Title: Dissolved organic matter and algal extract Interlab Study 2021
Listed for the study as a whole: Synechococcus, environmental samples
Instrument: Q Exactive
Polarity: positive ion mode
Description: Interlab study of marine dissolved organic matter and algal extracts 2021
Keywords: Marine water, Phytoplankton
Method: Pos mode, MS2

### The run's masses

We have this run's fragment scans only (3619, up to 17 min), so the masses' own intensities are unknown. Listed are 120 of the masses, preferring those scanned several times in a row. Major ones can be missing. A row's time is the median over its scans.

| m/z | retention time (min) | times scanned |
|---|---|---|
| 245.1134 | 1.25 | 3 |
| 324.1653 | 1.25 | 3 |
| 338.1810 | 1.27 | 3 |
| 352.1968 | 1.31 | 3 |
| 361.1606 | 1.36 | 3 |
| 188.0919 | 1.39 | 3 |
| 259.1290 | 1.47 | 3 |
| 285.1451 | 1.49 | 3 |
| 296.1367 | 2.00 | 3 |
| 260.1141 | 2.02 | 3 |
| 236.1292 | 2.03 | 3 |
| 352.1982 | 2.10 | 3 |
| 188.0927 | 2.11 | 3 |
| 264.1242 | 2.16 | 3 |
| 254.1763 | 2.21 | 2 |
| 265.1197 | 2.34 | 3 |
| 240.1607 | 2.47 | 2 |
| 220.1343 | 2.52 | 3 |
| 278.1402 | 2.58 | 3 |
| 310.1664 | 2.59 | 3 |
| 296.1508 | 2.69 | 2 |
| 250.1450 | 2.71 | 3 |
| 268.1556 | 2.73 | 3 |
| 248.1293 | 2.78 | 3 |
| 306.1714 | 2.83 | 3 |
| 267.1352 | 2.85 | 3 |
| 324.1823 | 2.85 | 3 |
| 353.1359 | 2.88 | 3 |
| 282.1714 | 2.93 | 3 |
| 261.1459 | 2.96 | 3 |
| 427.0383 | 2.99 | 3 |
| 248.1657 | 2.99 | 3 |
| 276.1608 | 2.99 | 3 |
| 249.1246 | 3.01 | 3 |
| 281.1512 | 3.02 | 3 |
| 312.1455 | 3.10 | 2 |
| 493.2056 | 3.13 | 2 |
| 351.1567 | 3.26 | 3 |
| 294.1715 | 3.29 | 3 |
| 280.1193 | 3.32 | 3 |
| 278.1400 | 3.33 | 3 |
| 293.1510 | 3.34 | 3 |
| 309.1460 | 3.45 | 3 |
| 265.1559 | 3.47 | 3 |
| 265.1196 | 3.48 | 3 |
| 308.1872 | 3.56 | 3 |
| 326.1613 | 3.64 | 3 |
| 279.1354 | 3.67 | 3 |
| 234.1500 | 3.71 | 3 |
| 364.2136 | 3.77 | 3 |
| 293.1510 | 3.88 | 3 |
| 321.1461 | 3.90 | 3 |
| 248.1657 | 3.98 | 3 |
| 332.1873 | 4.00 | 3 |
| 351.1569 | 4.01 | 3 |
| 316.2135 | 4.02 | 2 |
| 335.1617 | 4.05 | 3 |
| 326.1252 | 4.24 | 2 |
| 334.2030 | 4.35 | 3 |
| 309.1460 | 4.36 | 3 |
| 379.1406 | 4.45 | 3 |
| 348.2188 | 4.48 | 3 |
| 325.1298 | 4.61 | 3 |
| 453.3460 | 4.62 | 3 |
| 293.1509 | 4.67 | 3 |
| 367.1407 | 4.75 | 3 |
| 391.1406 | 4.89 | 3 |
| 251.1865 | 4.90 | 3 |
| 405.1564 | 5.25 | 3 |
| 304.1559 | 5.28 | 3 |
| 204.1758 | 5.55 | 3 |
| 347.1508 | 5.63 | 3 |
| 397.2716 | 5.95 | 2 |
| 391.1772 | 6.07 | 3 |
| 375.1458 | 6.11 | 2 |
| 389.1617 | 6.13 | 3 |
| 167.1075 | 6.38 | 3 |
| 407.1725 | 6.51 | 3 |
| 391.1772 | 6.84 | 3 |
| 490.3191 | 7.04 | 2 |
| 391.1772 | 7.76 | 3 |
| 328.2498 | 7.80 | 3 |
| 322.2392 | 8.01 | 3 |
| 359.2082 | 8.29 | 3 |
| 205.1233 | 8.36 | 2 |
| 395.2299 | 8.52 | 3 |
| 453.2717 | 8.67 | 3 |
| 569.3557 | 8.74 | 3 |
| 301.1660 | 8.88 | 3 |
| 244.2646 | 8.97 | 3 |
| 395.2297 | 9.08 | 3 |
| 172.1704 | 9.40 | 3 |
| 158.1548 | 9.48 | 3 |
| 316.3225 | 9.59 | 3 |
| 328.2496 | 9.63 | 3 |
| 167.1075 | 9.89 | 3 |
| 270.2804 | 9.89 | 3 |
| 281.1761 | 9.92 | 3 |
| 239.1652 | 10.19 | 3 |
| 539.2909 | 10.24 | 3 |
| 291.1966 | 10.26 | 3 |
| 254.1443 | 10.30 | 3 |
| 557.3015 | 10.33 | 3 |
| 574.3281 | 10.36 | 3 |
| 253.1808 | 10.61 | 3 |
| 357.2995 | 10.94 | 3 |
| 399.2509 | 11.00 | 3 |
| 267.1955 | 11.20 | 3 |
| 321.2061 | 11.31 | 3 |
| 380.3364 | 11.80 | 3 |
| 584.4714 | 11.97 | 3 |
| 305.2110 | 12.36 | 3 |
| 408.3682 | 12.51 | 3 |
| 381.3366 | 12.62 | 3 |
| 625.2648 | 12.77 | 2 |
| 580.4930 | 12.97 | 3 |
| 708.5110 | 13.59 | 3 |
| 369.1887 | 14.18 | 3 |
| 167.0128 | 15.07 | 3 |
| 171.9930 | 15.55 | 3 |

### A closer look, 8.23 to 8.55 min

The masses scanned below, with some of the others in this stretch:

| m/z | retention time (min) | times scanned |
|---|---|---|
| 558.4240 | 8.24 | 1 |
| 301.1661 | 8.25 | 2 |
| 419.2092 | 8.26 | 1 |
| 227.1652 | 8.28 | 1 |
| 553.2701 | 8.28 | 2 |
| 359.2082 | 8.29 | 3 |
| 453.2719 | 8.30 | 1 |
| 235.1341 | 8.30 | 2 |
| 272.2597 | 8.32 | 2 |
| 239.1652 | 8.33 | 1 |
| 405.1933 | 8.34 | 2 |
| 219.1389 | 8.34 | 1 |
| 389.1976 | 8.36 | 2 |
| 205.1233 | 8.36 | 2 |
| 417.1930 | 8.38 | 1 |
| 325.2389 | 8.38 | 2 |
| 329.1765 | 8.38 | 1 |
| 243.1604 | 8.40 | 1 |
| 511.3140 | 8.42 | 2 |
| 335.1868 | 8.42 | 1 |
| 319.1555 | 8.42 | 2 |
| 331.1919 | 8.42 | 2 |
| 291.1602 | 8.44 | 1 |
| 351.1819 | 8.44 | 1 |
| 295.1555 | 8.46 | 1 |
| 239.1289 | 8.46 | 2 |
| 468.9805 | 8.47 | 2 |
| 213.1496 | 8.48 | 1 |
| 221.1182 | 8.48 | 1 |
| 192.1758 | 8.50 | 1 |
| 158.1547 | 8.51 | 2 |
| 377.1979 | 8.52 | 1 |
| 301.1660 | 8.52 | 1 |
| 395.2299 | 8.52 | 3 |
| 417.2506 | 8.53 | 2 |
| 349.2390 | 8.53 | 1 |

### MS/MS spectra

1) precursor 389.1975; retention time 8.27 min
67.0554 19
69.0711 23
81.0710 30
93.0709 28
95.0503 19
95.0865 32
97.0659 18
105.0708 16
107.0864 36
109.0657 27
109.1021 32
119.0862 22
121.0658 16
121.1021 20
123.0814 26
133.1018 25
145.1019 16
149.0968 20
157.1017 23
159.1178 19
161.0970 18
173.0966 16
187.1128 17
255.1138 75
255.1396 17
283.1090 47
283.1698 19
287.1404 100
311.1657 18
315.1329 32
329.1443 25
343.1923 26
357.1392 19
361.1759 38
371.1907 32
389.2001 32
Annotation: Likely formula C22H28O6 ([M+H]+, ion C22H29O6+). Estimated probability 0.76.
Peak assignments: 389.2001 C22H29O6+ precursor; 343.1923 C21H27O4+; 311.1657 C20H23O3+; 283.1698 C19H23O2+; 255.1396 C17H19O2+; 187.1128 C13H15O+; 173.0966 C12H13O+; 161.0970 C11H13O+; 159.1178 C12H15+; 157.1017 C12H13+; 149.0968 C10H13O+; 145.1019 C11H13+; 121.0658 C8H9O+; 119.0862 C9H11+; 109.1021 C8H13+; 109.0657 C7H9O+; 107.0864 C8H11+; 105.0708 C8H9+; 97.0659 C6H9O+; 95.0865 C7H11+; 95.0503 C6H7O+; 93.0709 C7H9+; 81.0710 C6H9+; 69.0711 C5H9+; 67.0554 C5H7+

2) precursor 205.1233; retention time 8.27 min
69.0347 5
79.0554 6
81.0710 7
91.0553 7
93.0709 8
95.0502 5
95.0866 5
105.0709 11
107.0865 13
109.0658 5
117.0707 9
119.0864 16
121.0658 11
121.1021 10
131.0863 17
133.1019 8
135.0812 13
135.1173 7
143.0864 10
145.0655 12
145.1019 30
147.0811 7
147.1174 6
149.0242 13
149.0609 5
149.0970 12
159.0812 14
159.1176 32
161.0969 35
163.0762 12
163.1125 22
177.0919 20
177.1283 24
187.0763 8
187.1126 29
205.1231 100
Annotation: The ion is C13H17O2+. Estimated probability 1.00.
Peak assignments: 205.1231 C13H17O2+ precursor; 187.1126 C13H15O+; 177.1283 C12H17O+; 177.0919 C11H13O2+; 163.1125 C11H15O+; 163.0762 C10H11O2+; 161.0969 C11H13O+; 159.1176 C12H15+; 159.0812 C11H11O+; 149.0970 C10H13O+; 149.0609 C9H9O2+; 147.1174 C11H15+; 147.0811 C10H11O+; 145.1019 C11H13+; 145.0655 C10H9O+; 143.0864 C11H11+; 135.1173 C10H15+; 131.0863 C10H11+; 121.0658 C8H9O+; 119.0864 C9H11+; 117.0707 C9H9+; 109.0658 C7H9O+; 107.0865 C8H11+; 105.0709 C8H9+; 95.0866 C7H11+; 95.0502 C6H7O+; 93.0709 C7H9+; 91.0553 C7H7+; 81.0710 C6H9+; 79.0554 C6H7+; 69.0347 C4H5O+

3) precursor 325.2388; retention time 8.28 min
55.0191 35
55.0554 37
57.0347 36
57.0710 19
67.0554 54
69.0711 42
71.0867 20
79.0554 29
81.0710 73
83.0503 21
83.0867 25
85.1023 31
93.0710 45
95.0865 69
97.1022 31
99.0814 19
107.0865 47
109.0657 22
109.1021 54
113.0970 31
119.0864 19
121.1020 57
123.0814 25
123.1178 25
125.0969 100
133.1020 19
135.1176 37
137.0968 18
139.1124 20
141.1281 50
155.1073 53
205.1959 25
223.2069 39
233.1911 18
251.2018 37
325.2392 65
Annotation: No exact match. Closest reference: MG 16:1 ([M+H-H2O]+ 311.2581), shifted by +13.9793 (+O -H2). Ion formula C19H33O4+. The scaffold is a hypothesis.
Peak assignments: 325.2392 C19H33O4+ precursor; 251.2018 C16H27O2+; 233.1911 C16H25O+; 155.1073 C9H15O2+; 141.1281 C9H17O+; 139.1124 C9H15O+; 137.0968 C9H13O+; 135.1176 C10H15+; 125.0969 C8H13O+; 123.1178 C9H15+; 119.0864 C9H11+; 113.0970 C7H13O+; 109.1021 C8H13+; 109.0657 C7H9O+; 107.0865 C8H11+; 99.0814 C6H11O+; 97.1022 C7H13+; 95.0865 C7H11+; 93.0710 C7H9+; 85.1023 C6H13+; 83.0867 C6H11+; 83.0503 C5H7O+; 81.0710 C6H9+; 79.0554 C6H7+; 71.0867 C5H11+; 69.0711 C5H9+; 67.0554 C5H7+; 57.0710 C4H9+; 57.0347 C3H5O+; 55.0554 C4H7+

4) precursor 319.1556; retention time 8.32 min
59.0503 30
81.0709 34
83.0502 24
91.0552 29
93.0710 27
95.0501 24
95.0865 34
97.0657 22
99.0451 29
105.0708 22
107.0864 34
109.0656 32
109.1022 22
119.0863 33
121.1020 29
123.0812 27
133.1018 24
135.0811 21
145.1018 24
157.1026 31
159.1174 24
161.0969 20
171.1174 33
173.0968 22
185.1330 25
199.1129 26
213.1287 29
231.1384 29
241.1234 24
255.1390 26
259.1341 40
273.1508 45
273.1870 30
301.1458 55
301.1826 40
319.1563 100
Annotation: Likely formula C18H22O5 ([M+H]+, ion C18H23O5+). Estimated probability 0.83.
Ranked candidates for C18H22O5 [M+H]+: 3-hydroxy-5,17-dioxo-4,5-secoestra-2,10-diene-3-oic acid, CC12CCC3C(=CC=C(O)C(=O)O)C(=O)CCC3C1CCC2=O, p=0.15; Laurycolactone A, CC1=CC(=O)C2(C)C1CC(=O)C1(C)C3C(=O)OC(C3C)C(O)C21, p=0.07; not listed, p=0.78
Peak assignments: 319.1563 C18H23O5+ precursor; 301.1458 C18H21O4+; 273.1508 C17H21O3+; 259.1341 C16H19O3+; 255.1390 C17H19O2+; 241.1234 C16H17O2+; 231.1384 C15H19O2+; 213.1287 C15H17O+; 199.1129 C14H15O+; 185.1330 C14H17+; 173.0968 C12H13O+; 171.1174 C13H15+; 161.0969 C11H13O+; 159.1174 C12H15+; 157.1026 C12H13+; 145.1018 C11H13+; 119.0863 C9H11+; 109.1022 C8H13+; 109.0656 C7H9O+; 107.0864 C8H11+; 105.0708 C8H9+; 99.0451 C5H7O2+; 97.0657 C6H9O+; 95.0865 C7H11+; 95.0501 C6H7O+; 93.0710 C7H9+; 91.0552 C7H7+; 83.0502 C5H7O+; 81.0709 C6H9+; 59.0503 C3H7O+

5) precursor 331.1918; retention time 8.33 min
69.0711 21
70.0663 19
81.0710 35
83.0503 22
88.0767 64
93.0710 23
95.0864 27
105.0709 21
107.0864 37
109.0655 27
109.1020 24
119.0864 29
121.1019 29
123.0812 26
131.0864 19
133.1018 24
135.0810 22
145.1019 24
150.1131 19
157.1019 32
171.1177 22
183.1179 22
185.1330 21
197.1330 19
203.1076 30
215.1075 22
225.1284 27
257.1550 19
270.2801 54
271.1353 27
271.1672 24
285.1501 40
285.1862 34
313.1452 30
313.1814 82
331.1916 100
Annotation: Mass differences fit H2O to 313.1814, CH2O2 to 285.1862, C2H6O to 285.1501, C6H10O4 to 185.1330. Fragments with one fitting formula: 171.1177 C13H15+, 157.1019 C12H13+, 150.1131 C6H16NO3+, 145.1019 C11H13+, 131.0864 C10H11+, 119.0864 C9H11+, 109.1020 C8H13+, 109.0655 C7H9O+, 107.0864 C8H11+, 105.0709 C8H9+, 95.0864 C7H11+, 93.0710 C7H9+, 88.0767 C4H10NO+, 83.0503 C5H7O+, 81.0710 C6H9+, 70.0663 C4H8N+, 69.0711 C5H9+.

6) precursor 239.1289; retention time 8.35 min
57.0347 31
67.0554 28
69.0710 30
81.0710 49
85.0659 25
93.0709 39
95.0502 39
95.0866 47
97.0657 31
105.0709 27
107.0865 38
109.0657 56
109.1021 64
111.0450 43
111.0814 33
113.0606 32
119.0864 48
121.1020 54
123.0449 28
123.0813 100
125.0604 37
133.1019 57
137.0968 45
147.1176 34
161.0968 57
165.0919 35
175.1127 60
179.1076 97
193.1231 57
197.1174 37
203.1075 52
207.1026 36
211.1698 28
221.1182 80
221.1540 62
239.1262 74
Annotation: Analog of Methyl jasmonate (CCC=CCC1C(=O)CCC1CC(=O)OC); mass difference +13.9793, +O -H2. Ion C13H19O4+, neutral C13H18O4. The scaffold is a hypothesis.
Peak assignments: 221.1182 C13H17O3+; 207.1026 C12H15O3+; 203.1075 C13H15O2+; 193.1231 C12H17O2+; 179.1076 C11H15O2+; 175.1127 C12H15O+; 165.0919 C10H13O2+; 161.0968 C11H13O+; 147.1176 C11H15+; 137.0968 C9H13O+; 125.0604 C7H9O2+; 123.0449 C7H7O2+; 119.0864 C9H11+; 111.0814 C7H11O+; 111.0450 C6H7O2+; 109.1021 C8H13+; 109.0657 C7H9O+; 107.0865 C8H11+; 105.0709 C8H9+; 97.0657 C6H9O+; 95.0866 C7H11+; 95.0502 C6H7O+; 93.0709 C7H9+; 85.0659 C5H9O+; 81.0710 C6H9+; 69.0710 C5H9+; 67.0554 C5H7+; 57.0347 C3H5O+

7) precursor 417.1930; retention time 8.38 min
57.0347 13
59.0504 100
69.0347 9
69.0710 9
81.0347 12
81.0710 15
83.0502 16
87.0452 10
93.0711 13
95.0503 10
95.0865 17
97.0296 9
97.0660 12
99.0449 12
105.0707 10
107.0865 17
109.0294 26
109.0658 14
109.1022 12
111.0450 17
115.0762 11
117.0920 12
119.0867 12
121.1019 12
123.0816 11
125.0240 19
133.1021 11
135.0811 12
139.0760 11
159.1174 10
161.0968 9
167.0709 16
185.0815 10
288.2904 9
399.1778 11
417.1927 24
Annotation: The ion is C23H29O7+. Estimated probability 1.00.
Peak assignments: 417.1927 C23H29O7+ precursor; 185.0815 C9H13O4+; 167.0709 C9H11O3+; 161.0968 C11H13O+; 159.1174 C12H15+; 139.0760 C8H11O2+; 125.0240 C6H5O3+; 119.0867 C9H11+; 117.0920 C6H13O2+; 115.0762 C6H11O2+; 111.0450 C6H7O2+; 109.1022 C8H13+; 109.0658 C7H9O+; 109.0294 C6H5O2+; 107.0865 C8H11+; 105.0707 C8H9+; 99.0449 C5H7O2+; 97.0660 C6H9O+; 97.0296 C5H5O2+; 95.0865 C7H11+; 95.0503 C6H7O+; 93.0711 C7H9+; 87.0452 C4H7O2+; 83.0502 C5H7O+; 81.0710 C6H9+; 81.0347 C5H5O+; 69.0710 C5H9+; 69.0347 C4H5O+; 59.0504 C3H7O+; 57.0347 C3H5O+

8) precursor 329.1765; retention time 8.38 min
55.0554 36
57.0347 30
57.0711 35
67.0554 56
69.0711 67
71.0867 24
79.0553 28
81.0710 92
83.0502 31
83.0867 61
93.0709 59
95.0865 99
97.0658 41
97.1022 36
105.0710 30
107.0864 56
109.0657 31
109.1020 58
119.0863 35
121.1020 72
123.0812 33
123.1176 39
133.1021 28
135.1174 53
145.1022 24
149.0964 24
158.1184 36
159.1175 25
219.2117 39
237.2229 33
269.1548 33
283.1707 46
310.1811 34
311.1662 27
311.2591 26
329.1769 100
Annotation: The ion is C20H25O4+. Estimated probability 1.00.
Peak assignments: 329.1769 C20H25O4+ precursor; 311.1662 C20H23O3+; 283.1707 C19H23O2+; 269.1548 C18H21O2+; 159.1175 C12H15+; 149.0964 C10H13O+; 145.1022 C11H13+; 135.1174 C10H15+; 123.1176 C9H15+; 119.0863 C9H11+; 109.1020 C8H13+; 109.0657 C7H9O+; 107.0864 C8H11+; 105.0710 C8H9+; 97.1022 C7H13+; 97.0658 C6H9O+; 95.0865 C7H11+; 93.0709 C7H9+; 83.0867 C6H11+; 83.0502 C5H7O+; 81.0710 C6H9+; 79.0553 C6H7+; 71.0867 C5H11+; 69.0711 C5H9+; 67.0554 C5H7+; 57.0711 C4H9+; 57.0347 C3H5O+; 55.0554 C4H7+

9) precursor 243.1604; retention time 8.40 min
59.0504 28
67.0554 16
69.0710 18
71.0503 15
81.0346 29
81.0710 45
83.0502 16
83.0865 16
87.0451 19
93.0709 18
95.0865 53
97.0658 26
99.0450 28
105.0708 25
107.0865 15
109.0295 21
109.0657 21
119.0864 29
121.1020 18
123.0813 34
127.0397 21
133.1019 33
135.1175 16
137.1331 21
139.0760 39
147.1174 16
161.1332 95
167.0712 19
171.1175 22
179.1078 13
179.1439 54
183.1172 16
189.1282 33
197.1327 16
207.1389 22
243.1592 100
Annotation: Likely formula C13H22O4 ([M+H]+, ion C13H23O4+). Estimated probability 0.95.
Peak assignments: 243.1592 C13H23O4+ precursor; 207.1389 C13H19O2+; 189.1282 C13H17O+; 179.1439 C12H19O+; 179.1078 C11H15O2+; 171.1175 C13H15+; 161.1332 C12H17+; 147.1174 C11H15+; 139.0760 C8H11O2+; 137.1331 C10H17+; 135.1175 C10H15+; 127.0397 C6H7O3+; 119.0864 C9H11+; 109.0657 C7H9O+; 109.0295 C6H5O2+; 107.0865 C8H11+; 105.0708 C8H9+; 99.0450 C5H7O2+; 97.0658 C6H9O+; 95.0865 C7H11+; 93.0709 C7H9+; 87.0451 C4H7O2+; 83.0865 C6H11+; 83.0502 C5H7O+; 81.0710 C6H9+; 81.0346 C5H5O+; 71.0503 C4H7O+; 69.0710 C5H9+; 67.0554 C5H7+; 59.0504 C3H7O+

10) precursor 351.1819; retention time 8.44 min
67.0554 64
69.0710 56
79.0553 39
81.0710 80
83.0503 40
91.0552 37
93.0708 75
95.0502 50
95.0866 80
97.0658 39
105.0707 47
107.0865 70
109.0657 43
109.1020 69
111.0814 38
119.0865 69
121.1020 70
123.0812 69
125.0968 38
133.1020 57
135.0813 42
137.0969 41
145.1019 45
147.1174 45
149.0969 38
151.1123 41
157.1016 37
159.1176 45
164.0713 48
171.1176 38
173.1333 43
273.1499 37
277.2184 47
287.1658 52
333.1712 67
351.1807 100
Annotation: Tentative composition C19H27O6+. Estimated probability 0.82.
Peak assignments: 351.1807 C19H27O6+ precursor; 333.1712 C19H25O5+; 287.1658 C18H23O3+; 273.1499 C17H21O3+; 173.1333 C13H17+; 171.1176 C13H15+; 159.1176 C12H15+; 157.1016 C12H13+; 151.1123 C10H15O+; 149.0969 C10H13O+; 147.1174 C11H15+; 145.1019 C11H13+; 137.0969 C9H13O+; 125.0968 C8H13O+; 119.0865 C9H11+; 111.0814 C7H11O+; 109.1020 C8H13+; 109.0657 C7H9O+; 107.0865 C8H11+; 105.0707 C8H9+; 97.0658 C6H9O+; 95.0866 C7H11+; 95.0502 C6H7O+; 93.0708 C7H9+; 91.0552 C7H7+; 83.0503 C5H7O+; 81.0710 C6H9+; 79.0553 C6H7+; 69.0710 C5H9+; 67.0554 C5H7+

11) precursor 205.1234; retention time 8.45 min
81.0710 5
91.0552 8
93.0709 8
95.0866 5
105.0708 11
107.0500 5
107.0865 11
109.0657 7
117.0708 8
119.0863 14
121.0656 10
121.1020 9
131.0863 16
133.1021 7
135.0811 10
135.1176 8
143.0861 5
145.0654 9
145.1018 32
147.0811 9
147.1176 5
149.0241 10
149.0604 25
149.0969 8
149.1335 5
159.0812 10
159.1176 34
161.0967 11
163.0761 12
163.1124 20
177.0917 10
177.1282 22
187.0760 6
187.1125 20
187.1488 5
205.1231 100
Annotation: The ion is C13H17O2+. Estimated probability 1.00.
Peak assignments: 205.1231 C13H17O2+ precursor; 187.1125 C13H15O+; 177.1282 C12H17O+; 177.0917 C11H13O2+; 163.1124 C11H15O+; 163.0761 C10H11O2+; 161.0967 C11H13O+; 159.1176 C12H15+; 159.0812 C11H11O+; 149.1335 C11H17+; 149.0969 C10H13O+; 149.0604 C9H9O2+; 147.1176 C11H15+; 147.0811 C10H11O+; 145.1018 C11H13+; 145.0654 C10H9O+; 143.0861 C11H11+; 135.1176 C10H15+; 131.0863 C10H11+; 121.0656 C8H9O+; 119.0863 C9H11+; 117.0708 C9H9+; 109.0657 C7H9O+; 107.0865 C8H11+; 107.0500 C7H7O+; 105.0708 C8H9+; 95.0866 C7H11+; 93.0709 C7H9+; 91.0552 C7H7+; 81.0710 C6H9+

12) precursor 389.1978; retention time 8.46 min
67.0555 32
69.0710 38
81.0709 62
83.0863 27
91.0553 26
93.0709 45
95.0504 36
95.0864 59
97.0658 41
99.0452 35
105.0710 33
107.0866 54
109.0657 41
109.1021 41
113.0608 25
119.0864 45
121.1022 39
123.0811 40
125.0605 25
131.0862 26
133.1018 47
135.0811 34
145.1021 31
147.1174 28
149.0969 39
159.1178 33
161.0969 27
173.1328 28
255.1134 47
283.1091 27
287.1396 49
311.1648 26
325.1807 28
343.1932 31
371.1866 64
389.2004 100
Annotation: The ion is C22H29O6+. Estimated probability 0.98.
Peak assignments: 389.2004 C22H29O6+ precursor; 371.1866 C22H27O5+; 343.1932 C21H27O4+; 325.1807 C21H25O3+; 311.1648 C20H23O3+; 173.1328 C13H17+; 161.0969 C11H13O+; 159.1178 C12H15+; 149.0969 C10H13O+; 147.1174 C11H15+; 145.1021 C11H13+; 131.0862 C10H11+; 125.0605 C7H9O2+; 119.0864 C9H11+; 113.0608 C6H9O2+; 109.1021 C8H13+; 109.0657 C7H9O+; 107.0866 C8H11+; 105.0710 C8H9+; 99.0452 C5H7O2+; 97.0658 C6H9O+; 95.0864 C7H11+; 95.0504 C6H7O+; 93.0709 C7H9+; 91.0553 C7H7+; 83.0863 C6H11+; 81.0709 C6H9+; 69.0710 C5H9+; 67.0555 C5H7+

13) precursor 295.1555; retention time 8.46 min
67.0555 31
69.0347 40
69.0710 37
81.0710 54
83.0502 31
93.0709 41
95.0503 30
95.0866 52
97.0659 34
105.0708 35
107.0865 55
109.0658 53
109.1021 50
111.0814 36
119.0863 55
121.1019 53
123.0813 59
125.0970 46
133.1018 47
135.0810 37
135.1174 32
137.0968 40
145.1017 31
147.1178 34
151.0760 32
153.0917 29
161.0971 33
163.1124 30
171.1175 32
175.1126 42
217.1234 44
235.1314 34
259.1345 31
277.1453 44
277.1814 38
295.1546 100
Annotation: Likely formula C16H22O5 ([M+H]+, ion C16H23O5+). Estimated probability 0.88.
Peak assignments: 295.1546 C16H23O5+ precursor; 277.1453 C16H21O4+; 259.1345 C16H19O3+; 217.1234 C14H17O2+; 175.1126 C12H15O+; 171.1175 C13H15+; 163.1124 C11H15O+; 161.0971 C11H13O+; 153.0917 C9H13O2+; 151.0760 C9H11O2+; 147.1178 C11H15+; 145.1017 C11H13+; 137.0968 C9H13O+; 135.1174 C10H15+; 125.0970 C8H13O+; 119.0863 C9H11+; 111.0814 C7H11O+; 109.1021 C8H13+; 109.0658 C7H9O+; 107.0865 C8H11+; 105.0708 C8H9+; 97.0659 C6H9O+; 95.0866 C7H11+; 95.0503 C6H7O+; 93.0709 C7H9+; 83.0502 C5H7O+; 81.0710 C6H9+; 69.0710 C5H9+; 69.0347 C4H5O+; 67.0555 C5H7+

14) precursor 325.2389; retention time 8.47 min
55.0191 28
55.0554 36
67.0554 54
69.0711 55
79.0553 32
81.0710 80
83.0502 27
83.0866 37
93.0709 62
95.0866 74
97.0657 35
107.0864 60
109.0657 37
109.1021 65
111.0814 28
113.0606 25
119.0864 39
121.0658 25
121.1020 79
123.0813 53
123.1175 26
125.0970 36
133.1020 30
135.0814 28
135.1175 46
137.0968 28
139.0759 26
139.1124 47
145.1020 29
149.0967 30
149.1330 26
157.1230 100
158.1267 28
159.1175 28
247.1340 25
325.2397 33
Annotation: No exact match. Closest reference: Sterebin A, CC(=O)C=CC1C(C)(O)C(O)C(O)C2C(C)(C)CCCC21C ([M+H]+ 311.2217), shifted by +14.0157 (+CH2). Ion C19H33O4+, neutral C19H32O4. Treat the relationship as a lead only.
Peak assignments: 325.2397 C19H33O4+ precursor; 159.1175 C12H15+; 149.1330 C11H17+; 149.0967 C10H13O+; 145.1020 C11H13+; 139.1124 C9H15O+; 137.0968 C9H13O+; 135.1175 C10H15+; 125.0970 C8H13O+; 123.1175 C9H15+; 121.0658 C8H9O+; 119.0864 C9H11+; 113.0606 C6H9O2+; 111.0814 C7H11O+; 109.1021 C8H13+; 109.0657 C7H9O+; 107.0864 C8H11+; 97.0657 C6H9O+; 95.0866 C7H11+; 93.0709 C7H9+; 83.0866 C6H11+; 83.0502 C5H7O+; 81.0710 C6H9+; 79.0553 C6H7+; 69.0711 C5H9+; 67.0554 C5H7+; 55.0554 C4H7+; 55.0191 C3H3O+

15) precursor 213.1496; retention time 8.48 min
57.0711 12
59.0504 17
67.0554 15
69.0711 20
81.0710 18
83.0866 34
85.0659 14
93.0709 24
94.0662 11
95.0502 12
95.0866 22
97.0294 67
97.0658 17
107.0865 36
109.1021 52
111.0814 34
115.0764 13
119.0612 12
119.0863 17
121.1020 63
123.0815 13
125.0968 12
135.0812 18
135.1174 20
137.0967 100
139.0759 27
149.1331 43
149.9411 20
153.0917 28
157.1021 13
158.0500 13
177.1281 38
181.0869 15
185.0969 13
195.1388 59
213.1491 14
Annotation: Likely formula C12H20O3 ([M+H]+, ion C12H21O3+). Estimated probability 0.89.
Peak assignments: 213.1491 C12H21O3+ precursor; 195.1388 C12H19O2+; 177.1281 C12H17O+; 153.0917 C9H13O2+; 149.1331 C11H17+; 139.0759 C8H11O2+; 137.0967 C9H13O+; 135.1174 C10H15+; 125.0968 C8H13O+; 119.0863 C9H11+; 115.0764 C6H11O2+; 111.0814 C7H11O+; 109.1021 C8H13+; 107.0865 C8H11+; 97.0658 C6H9O+; 97.0294 C5H5O2+; 95.0866 C7H11+; 95.0502 C6H7O+; 93.0709 C7H9+; 85.0659 C5H9O+; 83.0866 C6H11+; 81.0710 C6H9+; 69.0711 C5H9+; 67.0554 C5H7+; 59.0504 C3H7O+; 57.0711 C4H9+

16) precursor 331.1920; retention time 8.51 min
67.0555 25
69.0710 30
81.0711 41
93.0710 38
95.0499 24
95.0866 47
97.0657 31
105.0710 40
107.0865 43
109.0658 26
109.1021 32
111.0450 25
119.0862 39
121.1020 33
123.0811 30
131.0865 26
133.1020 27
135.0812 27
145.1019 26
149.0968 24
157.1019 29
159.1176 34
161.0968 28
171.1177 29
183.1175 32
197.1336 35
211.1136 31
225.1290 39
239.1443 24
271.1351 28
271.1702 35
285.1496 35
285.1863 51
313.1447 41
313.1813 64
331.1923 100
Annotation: The ion is C20H27O4+. Estimated probability 1.00.
Peak assignments: 331.1923 C20H27O4+ precursor; 313.1813 C20H25O3+; 285.1863 C19H25O2+; 285.1496 C18H21O3+; 271.1702 C18H23O2+; 271.1351 C17H19O3+; 239.1443 C17H19O+; 225.1290 C16H17O+; 211.1136 C15H15O+; 197.1336 C15H17+; 183.1175 C14H15+; 171.1177 C13H15+; 161.0968 C11H13O+; 159.1176 C12H15+; 157.1019 C12H13+; 149.0968 C10H13O+; 145.1019 C11H13+; 131.0865 C10H11+; 119.0862 C9H11+; 111.0450 C6H7O2+; 109.1021 C8H13+; 109.0658 C7H9O+; 107.0865 C8H11+; 105.0710 C8H9+; 97.0657 C6H9O+; 95.0866 C7H11+; 95.0499 C6H7O+; 93.0710 C7H9+; 81.0711 C6H9+; 69.0710 C5H9+; 67.0555 C5H7+

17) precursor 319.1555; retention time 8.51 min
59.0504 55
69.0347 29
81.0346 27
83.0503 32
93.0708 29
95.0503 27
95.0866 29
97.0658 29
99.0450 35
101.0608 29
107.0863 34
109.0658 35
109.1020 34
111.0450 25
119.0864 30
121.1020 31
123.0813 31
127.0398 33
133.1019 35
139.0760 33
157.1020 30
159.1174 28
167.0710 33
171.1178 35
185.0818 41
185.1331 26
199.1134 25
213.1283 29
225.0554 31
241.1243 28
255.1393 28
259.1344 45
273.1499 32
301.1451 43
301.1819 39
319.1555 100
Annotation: The ion is C18H23O5+. Estimated probability 0.99.
Peak assignments: 319.1555 C18H23O5+ precursor; 301.1451 C18H21O4+; 273.1499 C17H21O3+; 259.1344 C16H19O3+; 255.1393 C17H19O2+; 241.1243 C16H17O2+; 213.1283 C15H17O+; 199.1134 C14H15O+; 185.1331 C14H17+; 185.0818 C9H13O4+; 171.1178 C13H15+; 167.0710 C9H11O3+; 159.1174 C12H15+; 157.1020 C12H13+; 139.0760 C8H11O2+; 127.0398 C6H7O3+; 119.0864 C9H11+; 111.0450 C6H7O2+; 109.1020 C8H13+; 109.0658 C7H9O+; 107.0863 C8H11+; 101.0608 C5H9O2+; 99.0450 C5H7O2+; 97.0658 C6H9O+; 95.0866 C7H11+; 95.0503 C6H7O+; 93.0708 C7H9+; 83.0503 C5H7O+; 81.0346 C5H5O+; 69.0347 C4H5O+; 59.0504 C3H7O+

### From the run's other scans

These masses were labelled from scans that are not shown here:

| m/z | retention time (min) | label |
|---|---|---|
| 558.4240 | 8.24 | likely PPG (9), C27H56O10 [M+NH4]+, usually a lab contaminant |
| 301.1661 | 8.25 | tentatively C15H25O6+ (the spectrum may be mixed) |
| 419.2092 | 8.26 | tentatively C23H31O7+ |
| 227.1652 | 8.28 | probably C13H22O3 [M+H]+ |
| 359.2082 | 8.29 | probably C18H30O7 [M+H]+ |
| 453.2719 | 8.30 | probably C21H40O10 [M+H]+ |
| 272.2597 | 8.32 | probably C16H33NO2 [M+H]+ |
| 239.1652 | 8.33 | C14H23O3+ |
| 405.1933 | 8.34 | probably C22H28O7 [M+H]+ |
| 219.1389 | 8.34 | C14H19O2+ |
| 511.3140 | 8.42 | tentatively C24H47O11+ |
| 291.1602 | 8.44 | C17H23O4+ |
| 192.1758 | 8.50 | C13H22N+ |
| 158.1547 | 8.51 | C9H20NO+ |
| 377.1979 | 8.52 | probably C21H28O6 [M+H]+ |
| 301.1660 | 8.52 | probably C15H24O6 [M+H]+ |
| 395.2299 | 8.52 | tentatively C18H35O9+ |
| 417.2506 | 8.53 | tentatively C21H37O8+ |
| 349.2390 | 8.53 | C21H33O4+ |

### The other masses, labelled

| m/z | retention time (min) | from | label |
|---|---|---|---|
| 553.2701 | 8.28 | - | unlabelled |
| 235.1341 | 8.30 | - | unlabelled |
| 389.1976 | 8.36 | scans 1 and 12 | probably C22H28O6 [M+H]+ |
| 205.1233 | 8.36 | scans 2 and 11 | C13H17O2+ |
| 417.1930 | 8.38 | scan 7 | C23H29O7+ |
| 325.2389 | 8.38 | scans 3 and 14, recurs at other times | probably C19H32O4 [M+H]+ (perhaps background, or a peak's tail) |
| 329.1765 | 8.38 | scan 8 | C20H25O4+ |
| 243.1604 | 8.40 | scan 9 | probably C13H22O4 [M+H]+ |
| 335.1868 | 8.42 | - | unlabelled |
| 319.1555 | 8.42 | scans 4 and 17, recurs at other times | probably C18H22O5 [M+H]+ (perhaps background, or a peak's tail) |
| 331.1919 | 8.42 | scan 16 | C20H27O4+ |
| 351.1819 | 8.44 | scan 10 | tentatively C19H27O6+ |
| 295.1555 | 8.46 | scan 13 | probably C16H22O5 [M+H]+ |
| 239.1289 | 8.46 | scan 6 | C13H19O4+ |
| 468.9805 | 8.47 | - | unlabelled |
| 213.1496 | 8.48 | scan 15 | probably C12H20O3 [M+H]+ |
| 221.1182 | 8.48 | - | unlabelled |